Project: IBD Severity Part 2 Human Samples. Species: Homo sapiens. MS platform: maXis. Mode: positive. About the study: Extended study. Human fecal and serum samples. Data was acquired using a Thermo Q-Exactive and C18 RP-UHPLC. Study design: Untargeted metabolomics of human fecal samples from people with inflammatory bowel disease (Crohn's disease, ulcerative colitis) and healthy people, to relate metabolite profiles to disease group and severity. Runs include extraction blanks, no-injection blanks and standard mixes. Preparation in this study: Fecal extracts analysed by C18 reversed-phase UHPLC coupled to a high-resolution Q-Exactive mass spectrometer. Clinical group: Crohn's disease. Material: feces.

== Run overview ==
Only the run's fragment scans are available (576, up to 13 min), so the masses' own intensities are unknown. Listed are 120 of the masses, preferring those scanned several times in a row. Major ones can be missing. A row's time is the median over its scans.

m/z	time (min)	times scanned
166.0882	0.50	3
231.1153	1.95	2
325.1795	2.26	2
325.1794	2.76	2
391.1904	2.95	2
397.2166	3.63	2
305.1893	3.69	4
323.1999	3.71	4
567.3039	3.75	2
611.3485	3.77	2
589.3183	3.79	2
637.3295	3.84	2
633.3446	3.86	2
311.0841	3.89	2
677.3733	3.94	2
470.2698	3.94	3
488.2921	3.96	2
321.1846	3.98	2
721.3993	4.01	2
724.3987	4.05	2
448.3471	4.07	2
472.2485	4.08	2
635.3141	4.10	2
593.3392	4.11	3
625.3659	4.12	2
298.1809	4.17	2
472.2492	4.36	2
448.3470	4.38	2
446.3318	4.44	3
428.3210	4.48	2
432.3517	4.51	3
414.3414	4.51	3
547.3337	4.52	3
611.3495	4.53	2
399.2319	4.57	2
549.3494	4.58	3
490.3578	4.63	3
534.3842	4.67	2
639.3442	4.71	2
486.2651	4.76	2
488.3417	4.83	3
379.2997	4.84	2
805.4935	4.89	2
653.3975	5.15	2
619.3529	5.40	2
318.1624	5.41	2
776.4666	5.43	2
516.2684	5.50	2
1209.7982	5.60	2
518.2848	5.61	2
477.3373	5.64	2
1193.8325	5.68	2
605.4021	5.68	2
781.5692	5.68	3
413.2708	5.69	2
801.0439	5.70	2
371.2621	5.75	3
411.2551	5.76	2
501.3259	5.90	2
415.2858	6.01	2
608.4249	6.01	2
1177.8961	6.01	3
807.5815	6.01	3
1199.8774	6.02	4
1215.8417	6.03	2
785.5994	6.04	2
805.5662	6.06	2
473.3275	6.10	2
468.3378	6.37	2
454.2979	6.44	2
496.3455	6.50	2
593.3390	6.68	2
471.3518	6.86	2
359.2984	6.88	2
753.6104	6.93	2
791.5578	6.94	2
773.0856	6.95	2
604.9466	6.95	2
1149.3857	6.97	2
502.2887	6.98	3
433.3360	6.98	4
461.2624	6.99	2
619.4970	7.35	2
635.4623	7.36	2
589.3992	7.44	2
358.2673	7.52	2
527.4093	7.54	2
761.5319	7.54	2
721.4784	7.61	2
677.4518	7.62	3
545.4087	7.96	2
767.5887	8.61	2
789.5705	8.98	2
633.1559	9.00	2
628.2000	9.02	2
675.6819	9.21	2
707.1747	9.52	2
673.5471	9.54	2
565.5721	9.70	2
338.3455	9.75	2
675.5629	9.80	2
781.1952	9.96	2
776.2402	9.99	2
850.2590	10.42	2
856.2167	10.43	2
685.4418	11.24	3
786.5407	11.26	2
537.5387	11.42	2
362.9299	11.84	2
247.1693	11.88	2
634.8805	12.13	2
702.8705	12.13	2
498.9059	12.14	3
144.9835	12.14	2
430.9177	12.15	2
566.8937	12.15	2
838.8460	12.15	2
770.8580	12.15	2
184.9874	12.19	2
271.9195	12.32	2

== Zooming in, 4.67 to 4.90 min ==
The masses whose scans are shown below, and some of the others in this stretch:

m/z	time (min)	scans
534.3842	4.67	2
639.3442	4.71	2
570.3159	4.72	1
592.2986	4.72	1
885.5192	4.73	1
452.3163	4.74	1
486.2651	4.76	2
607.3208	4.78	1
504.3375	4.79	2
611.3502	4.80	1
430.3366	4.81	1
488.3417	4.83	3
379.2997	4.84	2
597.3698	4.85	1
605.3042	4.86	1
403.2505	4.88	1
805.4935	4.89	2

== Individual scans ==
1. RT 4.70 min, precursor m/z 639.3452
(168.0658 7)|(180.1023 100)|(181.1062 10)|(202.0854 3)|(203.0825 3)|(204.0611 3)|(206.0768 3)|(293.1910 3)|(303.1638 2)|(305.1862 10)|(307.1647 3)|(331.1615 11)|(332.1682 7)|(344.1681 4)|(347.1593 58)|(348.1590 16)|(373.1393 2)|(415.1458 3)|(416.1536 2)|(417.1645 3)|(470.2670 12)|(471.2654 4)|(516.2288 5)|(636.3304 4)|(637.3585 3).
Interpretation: C34H47N4O8+; most likely C34H46N4O8 as [M+H]+. No structure assigned. (p = 0.74).
Peak formulas, by exact mass: 168.0658 C8H10NO3+; 180.1023 C10H14NO2+; 332.1682 C15H26NO7+; 344.1681 C16H26NO7+; 348.1590 C22H22NO3+; 516.2288 C26H34N3O8+

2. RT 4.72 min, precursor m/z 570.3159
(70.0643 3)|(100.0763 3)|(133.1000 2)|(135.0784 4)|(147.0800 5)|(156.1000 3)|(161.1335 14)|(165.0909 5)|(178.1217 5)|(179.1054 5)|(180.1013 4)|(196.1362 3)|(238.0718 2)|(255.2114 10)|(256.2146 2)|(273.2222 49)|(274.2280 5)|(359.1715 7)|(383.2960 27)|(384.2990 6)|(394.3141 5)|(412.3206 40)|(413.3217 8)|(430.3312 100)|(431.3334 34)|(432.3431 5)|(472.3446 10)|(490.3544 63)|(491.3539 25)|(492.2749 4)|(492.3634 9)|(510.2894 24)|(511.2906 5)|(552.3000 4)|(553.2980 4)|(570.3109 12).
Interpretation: C29H48NO8S+; most likely C29H47NO8S as [M+H]+. No structure assigned.

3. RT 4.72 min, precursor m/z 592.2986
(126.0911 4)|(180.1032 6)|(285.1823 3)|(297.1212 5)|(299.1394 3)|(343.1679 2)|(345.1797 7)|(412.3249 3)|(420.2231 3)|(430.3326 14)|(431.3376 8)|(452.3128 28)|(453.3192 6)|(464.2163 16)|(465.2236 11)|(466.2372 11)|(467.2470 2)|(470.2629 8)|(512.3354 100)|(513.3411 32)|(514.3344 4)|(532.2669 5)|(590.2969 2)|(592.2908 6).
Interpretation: Comes out with scan 2, and together they fit one molecule, C29H47NO8S, as [M+H]+ there and [M+Na]+ here. So this ion is probably C29H47NNaO8S+.
Peak formulas, by exact mass: 180.1032 C7H18NO2S+; 430.3326 C27H44NO3+; 512.3354 C29H47NNaO5+; 532.2669 C27H43NNaO6S+; 592.2908 precursor

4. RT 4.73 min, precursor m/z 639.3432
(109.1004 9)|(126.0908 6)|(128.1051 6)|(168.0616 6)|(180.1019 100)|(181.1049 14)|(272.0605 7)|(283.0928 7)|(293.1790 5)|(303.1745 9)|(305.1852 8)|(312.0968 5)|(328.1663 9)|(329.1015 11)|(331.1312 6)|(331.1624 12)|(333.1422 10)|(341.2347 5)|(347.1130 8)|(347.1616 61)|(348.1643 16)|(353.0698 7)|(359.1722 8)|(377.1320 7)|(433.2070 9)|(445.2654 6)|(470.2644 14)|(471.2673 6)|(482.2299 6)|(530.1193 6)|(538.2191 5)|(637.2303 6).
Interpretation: C34H47N4O8+; most likely C34H46N4O8 as [M+H]+. No structure assigned. A better scan would help confirm this. (p = 0.72).
Peak formulas, by exact mass: 109.1004 C8H13+; 126.0908 C7H12NO+; 168.0616 C3H10N3O5+; 180.1019 C10H14NO2+; 293.1790 C11H25N4O5+; 303.1745 C22H23O+; 331.1312 C22H19O3+; 353.0698 C13H13N4O8+; 538.2191 C28H32N3O8+

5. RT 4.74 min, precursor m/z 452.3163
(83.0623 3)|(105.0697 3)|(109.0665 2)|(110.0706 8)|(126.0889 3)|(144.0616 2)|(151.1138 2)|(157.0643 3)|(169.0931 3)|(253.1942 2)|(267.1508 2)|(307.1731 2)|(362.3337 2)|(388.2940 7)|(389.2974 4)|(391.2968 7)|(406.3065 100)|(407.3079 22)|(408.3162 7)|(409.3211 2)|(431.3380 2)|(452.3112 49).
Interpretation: Tentative composition C24H42N3O5+. A better scan would help confirm this. (p = 0.73).
Possible structures for C24H41N3O5 [M+H]+ (probability): 7% O=C(O)CCCCCCCCCCCCCCCCC(=O)NC(Cc1cnc[nH]1)C(=O)O (in silico); 3% O=C(CCCCCCCC1OC1CCCCCCCCO)NC(Cc1cnc[nH]1)C(=O)O (in silico); 90% none of these
Peak formulas, by exact mass: 110.0706 C5H8N3+; 388.2940 C23H38N3O2+; 391.2968 C23H39N2O3+; 406.3065 C23H40N3O3+; 408.3162 C23H42N3O3+; 452.3112 precursor

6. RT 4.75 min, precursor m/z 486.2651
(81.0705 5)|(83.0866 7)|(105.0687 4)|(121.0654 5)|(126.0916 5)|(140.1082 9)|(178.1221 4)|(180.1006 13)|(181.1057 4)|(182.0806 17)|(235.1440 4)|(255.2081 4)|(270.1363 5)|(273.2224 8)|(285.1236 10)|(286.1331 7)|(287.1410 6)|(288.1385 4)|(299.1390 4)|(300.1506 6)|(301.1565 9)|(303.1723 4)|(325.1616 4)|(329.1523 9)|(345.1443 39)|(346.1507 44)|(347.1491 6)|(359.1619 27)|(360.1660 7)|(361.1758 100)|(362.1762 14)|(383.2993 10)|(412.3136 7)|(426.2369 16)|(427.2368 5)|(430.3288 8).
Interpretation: C26H36N3O6+; most likely C26H35N3O6 as [M+H]+. No structure assigned. (p = 0.74).
Peak formulas, by exact mass: 81.0705 C6H9+; 83.0866 C6H11+; 121.0654 C8H9O+; 126.0916 C7H12NO+; 178.1221 C11H16NO+; 180.1006 C10H14NO2+; 182.0806 C9H12NO3+; 273.2224 C19H29O+; 285.1236 C16H17N2O3+; 299.1390 C17H19N2O3+; 300.1506 C13H22N3O5+; 301.1565 C17H21N2O3+; 325.1616 C17H25O6+; 329.1523 C23H21O2+; 426.2369 C24H32N3O4+

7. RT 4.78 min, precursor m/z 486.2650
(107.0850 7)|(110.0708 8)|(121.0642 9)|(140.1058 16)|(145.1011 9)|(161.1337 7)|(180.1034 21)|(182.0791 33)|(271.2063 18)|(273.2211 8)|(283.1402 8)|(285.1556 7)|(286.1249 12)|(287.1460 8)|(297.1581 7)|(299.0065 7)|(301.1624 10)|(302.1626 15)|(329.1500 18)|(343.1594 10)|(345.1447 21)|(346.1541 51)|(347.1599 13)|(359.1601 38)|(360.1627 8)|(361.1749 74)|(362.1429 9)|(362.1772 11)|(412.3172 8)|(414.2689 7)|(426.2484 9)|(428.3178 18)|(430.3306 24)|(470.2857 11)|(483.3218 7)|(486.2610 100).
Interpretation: C26H36N3O6+; most likely C26H35N3O6 as [M+H]+. No structure assigned. A better scan would help confirm this. (p = 0.71).
Peak formulas, by exact mass: 107.0850 C8H11+; 110.0708 C5H8N3+; 121.0642 C8H9O+; 140.1058 C8H14NO+; 145.1011 C11H13+; 182.0791 C9H12NO3+; 271.2063 C19H27O+; 273.2211 C19H29O+; 286.1249 C13H20NO6+; 287.1460 C14H23O6+; 297.1581 C18H21N2O2+; 301.1624 C15H25O6+; 343.1594 C19H23N2O4+; 414.2689 C24H36N3O3+; 486.2610 precursor

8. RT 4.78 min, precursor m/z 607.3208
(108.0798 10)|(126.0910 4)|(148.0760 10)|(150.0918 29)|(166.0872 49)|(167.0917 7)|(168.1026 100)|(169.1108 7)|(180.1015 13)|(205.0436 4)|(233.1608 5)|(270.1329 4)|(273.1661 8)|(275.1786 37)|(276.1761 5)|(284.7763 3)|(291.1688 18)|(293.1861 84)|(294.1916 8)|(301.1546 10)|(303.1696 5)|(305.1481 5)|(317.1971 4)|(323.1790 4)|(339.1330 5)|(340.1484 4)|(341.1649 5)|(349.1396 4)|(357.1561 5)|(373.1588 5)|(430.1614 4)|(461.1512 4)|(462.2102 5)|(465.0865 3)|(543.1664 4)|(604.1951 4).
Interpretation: C33H43N4O7+; most likely C33H42N4O7 as [M+H]+. No structure assigned. (p = 0.73).
Peak formulas, by exact mass: 108.0798 C7H10N+; 148.0760 C9H10NO+; 150.0918 C9H12NO+; 166.0872 C9H12NO2+; 168.1026 C9H14NO2+; 180.1015 C10H14NO2+; 233.1608 C9H21N4O3+; 273.1661 C14H25O5+; 275.1786 C21H23+; 291.1688 C16H23N2O3+; 305.1481 C16H21N2O4+; 340.1484 C15H22N3O6+; 373.1588 C21H25O6+

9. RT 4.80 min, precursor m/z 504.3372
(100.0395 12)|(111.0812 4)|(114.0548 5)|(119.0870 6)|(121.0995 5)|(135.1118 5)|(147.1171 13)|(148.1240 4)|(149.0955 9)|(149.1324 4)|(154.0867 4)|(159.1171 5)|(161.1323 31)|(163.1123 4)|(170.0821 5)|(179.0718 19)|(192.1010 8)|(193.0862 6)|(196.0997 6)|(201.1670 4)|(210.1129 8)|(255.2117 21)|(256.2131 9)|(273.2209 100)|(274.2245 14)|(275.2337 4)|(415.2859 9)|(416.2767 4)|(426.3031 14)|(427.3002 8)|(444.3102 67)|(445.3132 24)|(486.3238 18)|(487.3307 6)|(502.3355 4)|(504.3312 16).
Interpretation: C29H46NO6+; most likely C29H45NO6 as [M+H]+. No structure assigned. (p = 0.95). Class: Steroids and steroid derivatives.
Possible structures for C29H45NO6 [M+H]+ (probability): 11% CC(=O)OC1CC(C(=O)O)CNC12OC1CC3C4CCC5CC(O)CCC5(C)C4CCC3(C)C1C2C (in silico); 89% none of these
Peak formulas, by exact mass: 100.0395 C4H6NO2+; 111.0812 C7H11O+; 114.0548 C5H8NO2+; 121.0995 C9H13+; 147.1171 C11H15+; 149.0955 C10H13O+; 159.1171 C12H15+; 161.1323 C12H17+; 170.0821 C8H12NO3+; 192.1010 C11H14NO2+; 193.0862 C11H13O3+; 210.1129 C11H16NO3+; 255.2117 C19H27+; 273.2209 C19H29O+; 427.3002 C24H43O6+; 444.3102 C27H42NO4+; 486.3238 C29H44NO5+; 504.3312 precursor

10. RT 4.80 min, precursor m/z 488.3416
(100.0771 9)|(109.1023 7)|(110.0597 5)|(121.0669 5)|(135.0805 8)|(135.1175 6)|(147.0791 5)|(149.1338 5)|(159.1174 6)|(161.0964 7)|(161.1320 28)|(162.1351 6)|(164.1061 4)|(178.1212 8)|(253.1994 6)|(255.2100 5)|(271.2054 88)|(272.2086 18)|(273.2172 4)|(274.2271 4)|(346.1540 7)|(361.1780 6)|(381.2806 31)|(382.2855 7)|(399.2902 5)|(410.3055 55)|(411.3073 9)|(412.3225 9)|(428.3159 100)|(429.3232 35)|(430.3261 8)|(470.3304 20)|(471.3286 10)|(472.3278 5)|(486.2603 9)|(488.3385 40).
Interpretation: C29H46NO5+; most likely C29H45NO5 as [M+H]+. No structure assigned. (p = 0.95). Class: Steroids and steroid derivatives.
Peak formulas, by exact mass: 109.1023 C8H13+; 110.0597 C6H8NO+; 135.0805 C9H11O+; 135.1175 C10H15+; 147.0791 C10H11O+; 159.1174 C12H15+; 161.0964 C11H13O+; 161.1320 C12H17+; 164.1061 C10H14NO+; 178.1212 C11H16NO+; 255.2100 C19H27+; 271.2054 C19H27O+; 273.2172 C19H29O+; 381.2806 C26H37O2+; 410.3055 C27H40NO2+; 412.3225 C27H42NO2+; 428.3159 C27H42NO3+; 488.3385 precursor

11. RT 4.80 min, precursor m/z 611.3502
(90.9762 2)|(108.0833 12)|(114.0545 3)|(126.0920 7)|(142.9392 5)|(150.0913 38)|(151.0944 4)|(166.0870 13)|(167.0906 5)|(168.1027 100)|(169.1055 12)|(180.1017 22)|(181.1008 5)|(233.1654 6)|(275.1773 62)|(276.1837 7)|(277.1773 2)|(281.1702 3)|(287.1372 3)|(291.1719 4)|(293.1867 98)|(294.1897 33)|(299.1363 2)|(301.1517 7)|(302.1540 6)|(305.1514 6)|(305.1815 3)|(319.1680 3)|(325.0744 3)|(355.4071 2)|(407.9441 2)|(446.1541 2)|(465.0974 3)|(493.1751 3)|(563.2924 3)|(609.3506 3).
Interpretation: C33H47N4O7+; most likely C33H46N4O7 as [M+H]+. No structure assigned. (p = 0.83). Class: Tetrapyrroles and derivatives.
Peak formulas, by exact mass: 126.0920 C7H12NO+; 150.0913 C9H12NO+; 166.0870 C9H12NO2+; 168.1027 C9H14NO2+; 180.1017 C10H14NO2+; 181.1008 C14H13+; 233.1654 C14H21N2O+; 275.1773 C21H23+; 302.1540 C21H20NO+

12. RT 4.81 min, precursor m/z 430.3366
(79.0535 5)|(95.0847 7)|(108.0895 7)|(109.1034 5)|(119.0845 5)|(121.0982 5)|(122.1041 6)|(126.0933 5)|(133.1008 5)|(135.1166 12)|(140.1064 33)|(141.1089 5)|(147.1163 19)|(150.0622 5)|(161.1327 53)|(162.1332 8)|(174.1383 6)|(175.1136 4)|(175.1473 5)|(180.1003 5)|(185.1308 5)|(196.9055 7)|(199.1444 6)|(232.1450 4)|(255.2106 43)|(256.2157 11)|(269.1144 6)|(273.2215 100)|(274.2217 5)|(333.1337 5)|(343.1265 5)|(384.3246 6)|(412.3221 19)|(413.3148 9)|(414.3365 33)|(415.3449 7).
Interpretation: C27H44NO3+; most likely C27H43NO3 as [M+H]+. No structure assigned. (p = 0.92). Class: Steroids and steroid derivatives.
Peak formulas, by exact mass: 79.0535 C6H7+; 95.0847 C7H11+; 119.0845 C9H11+; 133.1008 C10H13+; 135.1166 C10H15+; 140.1064 C8H14NO+; 147.1163 C11H15+; 161.1327 C12H17+; 175.1473 C13H19+; 180.1003 C10H14NO2+; 185.1308 C14H17+; 255.2106 C19H27+; 273.2215 C19H29O+; 384.3246 C26H42NO+; 412.3221 C27H42NO2+

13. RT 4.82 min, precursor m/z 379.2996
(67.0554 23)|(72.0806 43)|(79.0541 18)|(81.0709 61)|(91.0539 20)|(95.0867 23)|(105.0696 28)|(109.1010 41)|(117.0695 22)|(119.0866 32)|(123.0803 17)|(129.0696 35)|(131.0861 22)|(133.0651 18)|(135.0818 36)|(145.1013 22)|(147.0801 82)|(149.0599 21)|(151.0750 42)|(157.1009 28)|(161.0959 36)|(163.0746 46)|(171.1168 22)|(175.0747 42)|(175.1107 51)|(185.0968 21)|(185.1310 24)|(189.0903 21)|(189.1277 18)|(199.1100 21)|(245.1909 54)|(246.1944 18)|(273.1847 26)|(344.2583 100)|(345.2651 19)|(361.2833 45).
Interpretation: Tentative composition C22H39N2O3+. (p = 0.54).
Peak formulas, by exact mass: 67.0554 C5H7+; 72.0806 C4H10N+; 79.0541 C6H7+; 81.0709 C6H9+; 91.0539 C7H7+; 95.0867 C7H11+; 105.0696 C8H9+; 109.1010 C8H13+; 117.0695 C9H9+; 119.0866 C9H11+; 123.0803 C8H11O+; 129.0696 C10H9+; 131.0861 C10H11+; 133.0651 C9H9O+; 145.1013 C11H13+; 147.0801 C10H11O+; 149.0599 C9H9O2+; 151.0750 C9H11O2+; 157.1009 C12H13+; 161.0959 C11H13O+; 163.0746 C10H11O2+; 171.1168 C13H15+; 175.0747 C11H11O2+; 175.1107 C12H15O+; 185.0968 C13H13O+; 185.1310 C14H17+; 189.0903 C12H13O2+; 189.1277 C13H17O+; 199.1100 C14H15O+; 245.1909 C17H25O+; 344.2583 C22H34NO2+; 361.2833 C22H37N2O2+

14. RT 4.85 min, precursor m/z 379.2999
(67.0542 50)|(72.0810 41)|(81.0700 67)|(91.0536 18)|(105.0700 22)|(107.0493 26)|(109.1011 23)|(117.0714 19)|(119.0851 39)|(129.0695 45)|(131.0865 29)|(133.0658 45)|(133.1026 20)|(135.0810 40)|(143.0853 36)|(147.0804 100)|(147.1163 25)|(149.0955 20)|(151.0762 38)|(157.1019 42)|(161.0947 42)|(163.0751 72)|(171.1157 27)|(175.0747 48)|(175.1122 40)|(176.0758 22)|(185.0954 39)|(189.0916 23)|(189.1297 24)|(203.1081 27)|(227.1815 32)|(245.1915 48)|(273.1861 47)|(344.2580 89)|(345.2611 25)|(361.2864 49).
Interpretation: Tentative composition C22H39N2O3+. (p = 0.74).
Peak formulas, by exact mass: 67.0542 C5H7+; 72.0810 C4H10N+; 81.0700 C6H9+; 91.0536 C7H7+; 105.0700 C8H9+; 107.0493 C7H7O+; 109.1011 C8H13+; 119.0851 C9H11+; 129.0695 C10H9+; 131.0865 C10H11+; 133.0658 C9H9O+; 135.0810 C9H11O+; 143.0853 C11H11+; 147.0804 C10H11O+; 147.1163 C11H15+; 149.0955 C10H13O+; 151.0762 C9H11O2+; 157.1019 C12H13+; 161.0947 C11H13O+; 163.0751 C10H11O2+; 171.1157 C13H15+; 175.0747 C11H11O2+; 175.1122 C12H15O+; 185.0954 C13H13O+; 189.0916 C12H13O2+; 245.1915 C17H25O+; 344.2580 C22H34NO2+; 361.2864 C22H37N2O2+

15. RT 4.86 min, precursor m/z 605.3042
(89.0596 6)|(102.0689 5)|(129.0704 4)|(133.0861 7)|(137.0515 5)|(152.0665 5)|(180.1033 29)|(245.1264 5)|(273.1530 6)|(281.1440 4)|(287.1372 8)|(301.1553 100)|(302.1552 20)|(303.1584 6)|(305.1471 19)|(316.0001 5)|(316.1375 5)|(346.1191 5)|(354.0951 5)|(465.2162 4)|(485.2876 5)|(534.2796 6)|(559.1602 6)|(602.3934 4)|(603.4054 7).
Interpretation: Tentative composition C33H41N4O7+. A better scan would help confirm this. (p = 0.57).
Peak formulas, by exact mass: 129.0704 C10H9+; 152.0665 C3H10N3O4+; 245.1264 C14H17N2O2+; 273.1530 C11H21N4O4+; 281.1440 C9H21N4O6+; 287.1372 C16H19N2O3+; 316.1375 C14H22NO7+; 346.1191 C20H16N3O3+; 354.0951 C19H16NO6+; 534.2796 C32H40NO6+

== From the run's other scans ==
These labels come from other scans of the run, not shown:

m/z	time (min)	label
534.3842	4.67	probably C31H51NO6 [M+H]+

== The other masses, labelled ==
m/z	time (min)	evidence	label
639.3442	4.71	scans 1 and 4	probably C34H46N4O8 [M+H]+
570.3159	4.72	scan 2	probably C29H47NO8S [M+H]+
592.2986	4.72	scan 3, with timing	probably [M+Na]+ of the molecule that gives 570.3159 (C29H47NO8S)
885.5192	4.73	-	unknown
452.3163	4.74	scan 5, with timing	tentatively C24H42N3O5+, though it may just be [M+Na]+ of the molecule that gives 430.3366 (C27H43NO3)
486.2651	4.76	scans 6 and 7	probably C26H35N3O6 [M+H]+
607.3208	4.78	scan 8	probably C33H42N4O7 [M+H]+
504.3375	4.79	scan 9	probably C29H45NO6 [M+H]+
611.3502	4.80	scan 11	probably C33H46N4O7 [M+H]+
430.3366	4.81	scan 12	probably C27H43NO3 [M+H]+
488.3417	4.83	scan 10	probably C29H45NO5 [M+H]+
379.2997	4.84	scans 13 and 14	tentatively C22H39N2O3+
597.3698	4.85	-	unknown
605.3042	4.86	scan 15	tentatively C33H41N4O7+
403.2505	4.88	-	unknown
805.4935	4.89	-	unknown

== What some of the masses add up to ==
- At 4.72 min, 2 masses probably come from one molecule, C29H47NO8S: 570.3159 [M+H]+ and 592.2986 [M+Na]+.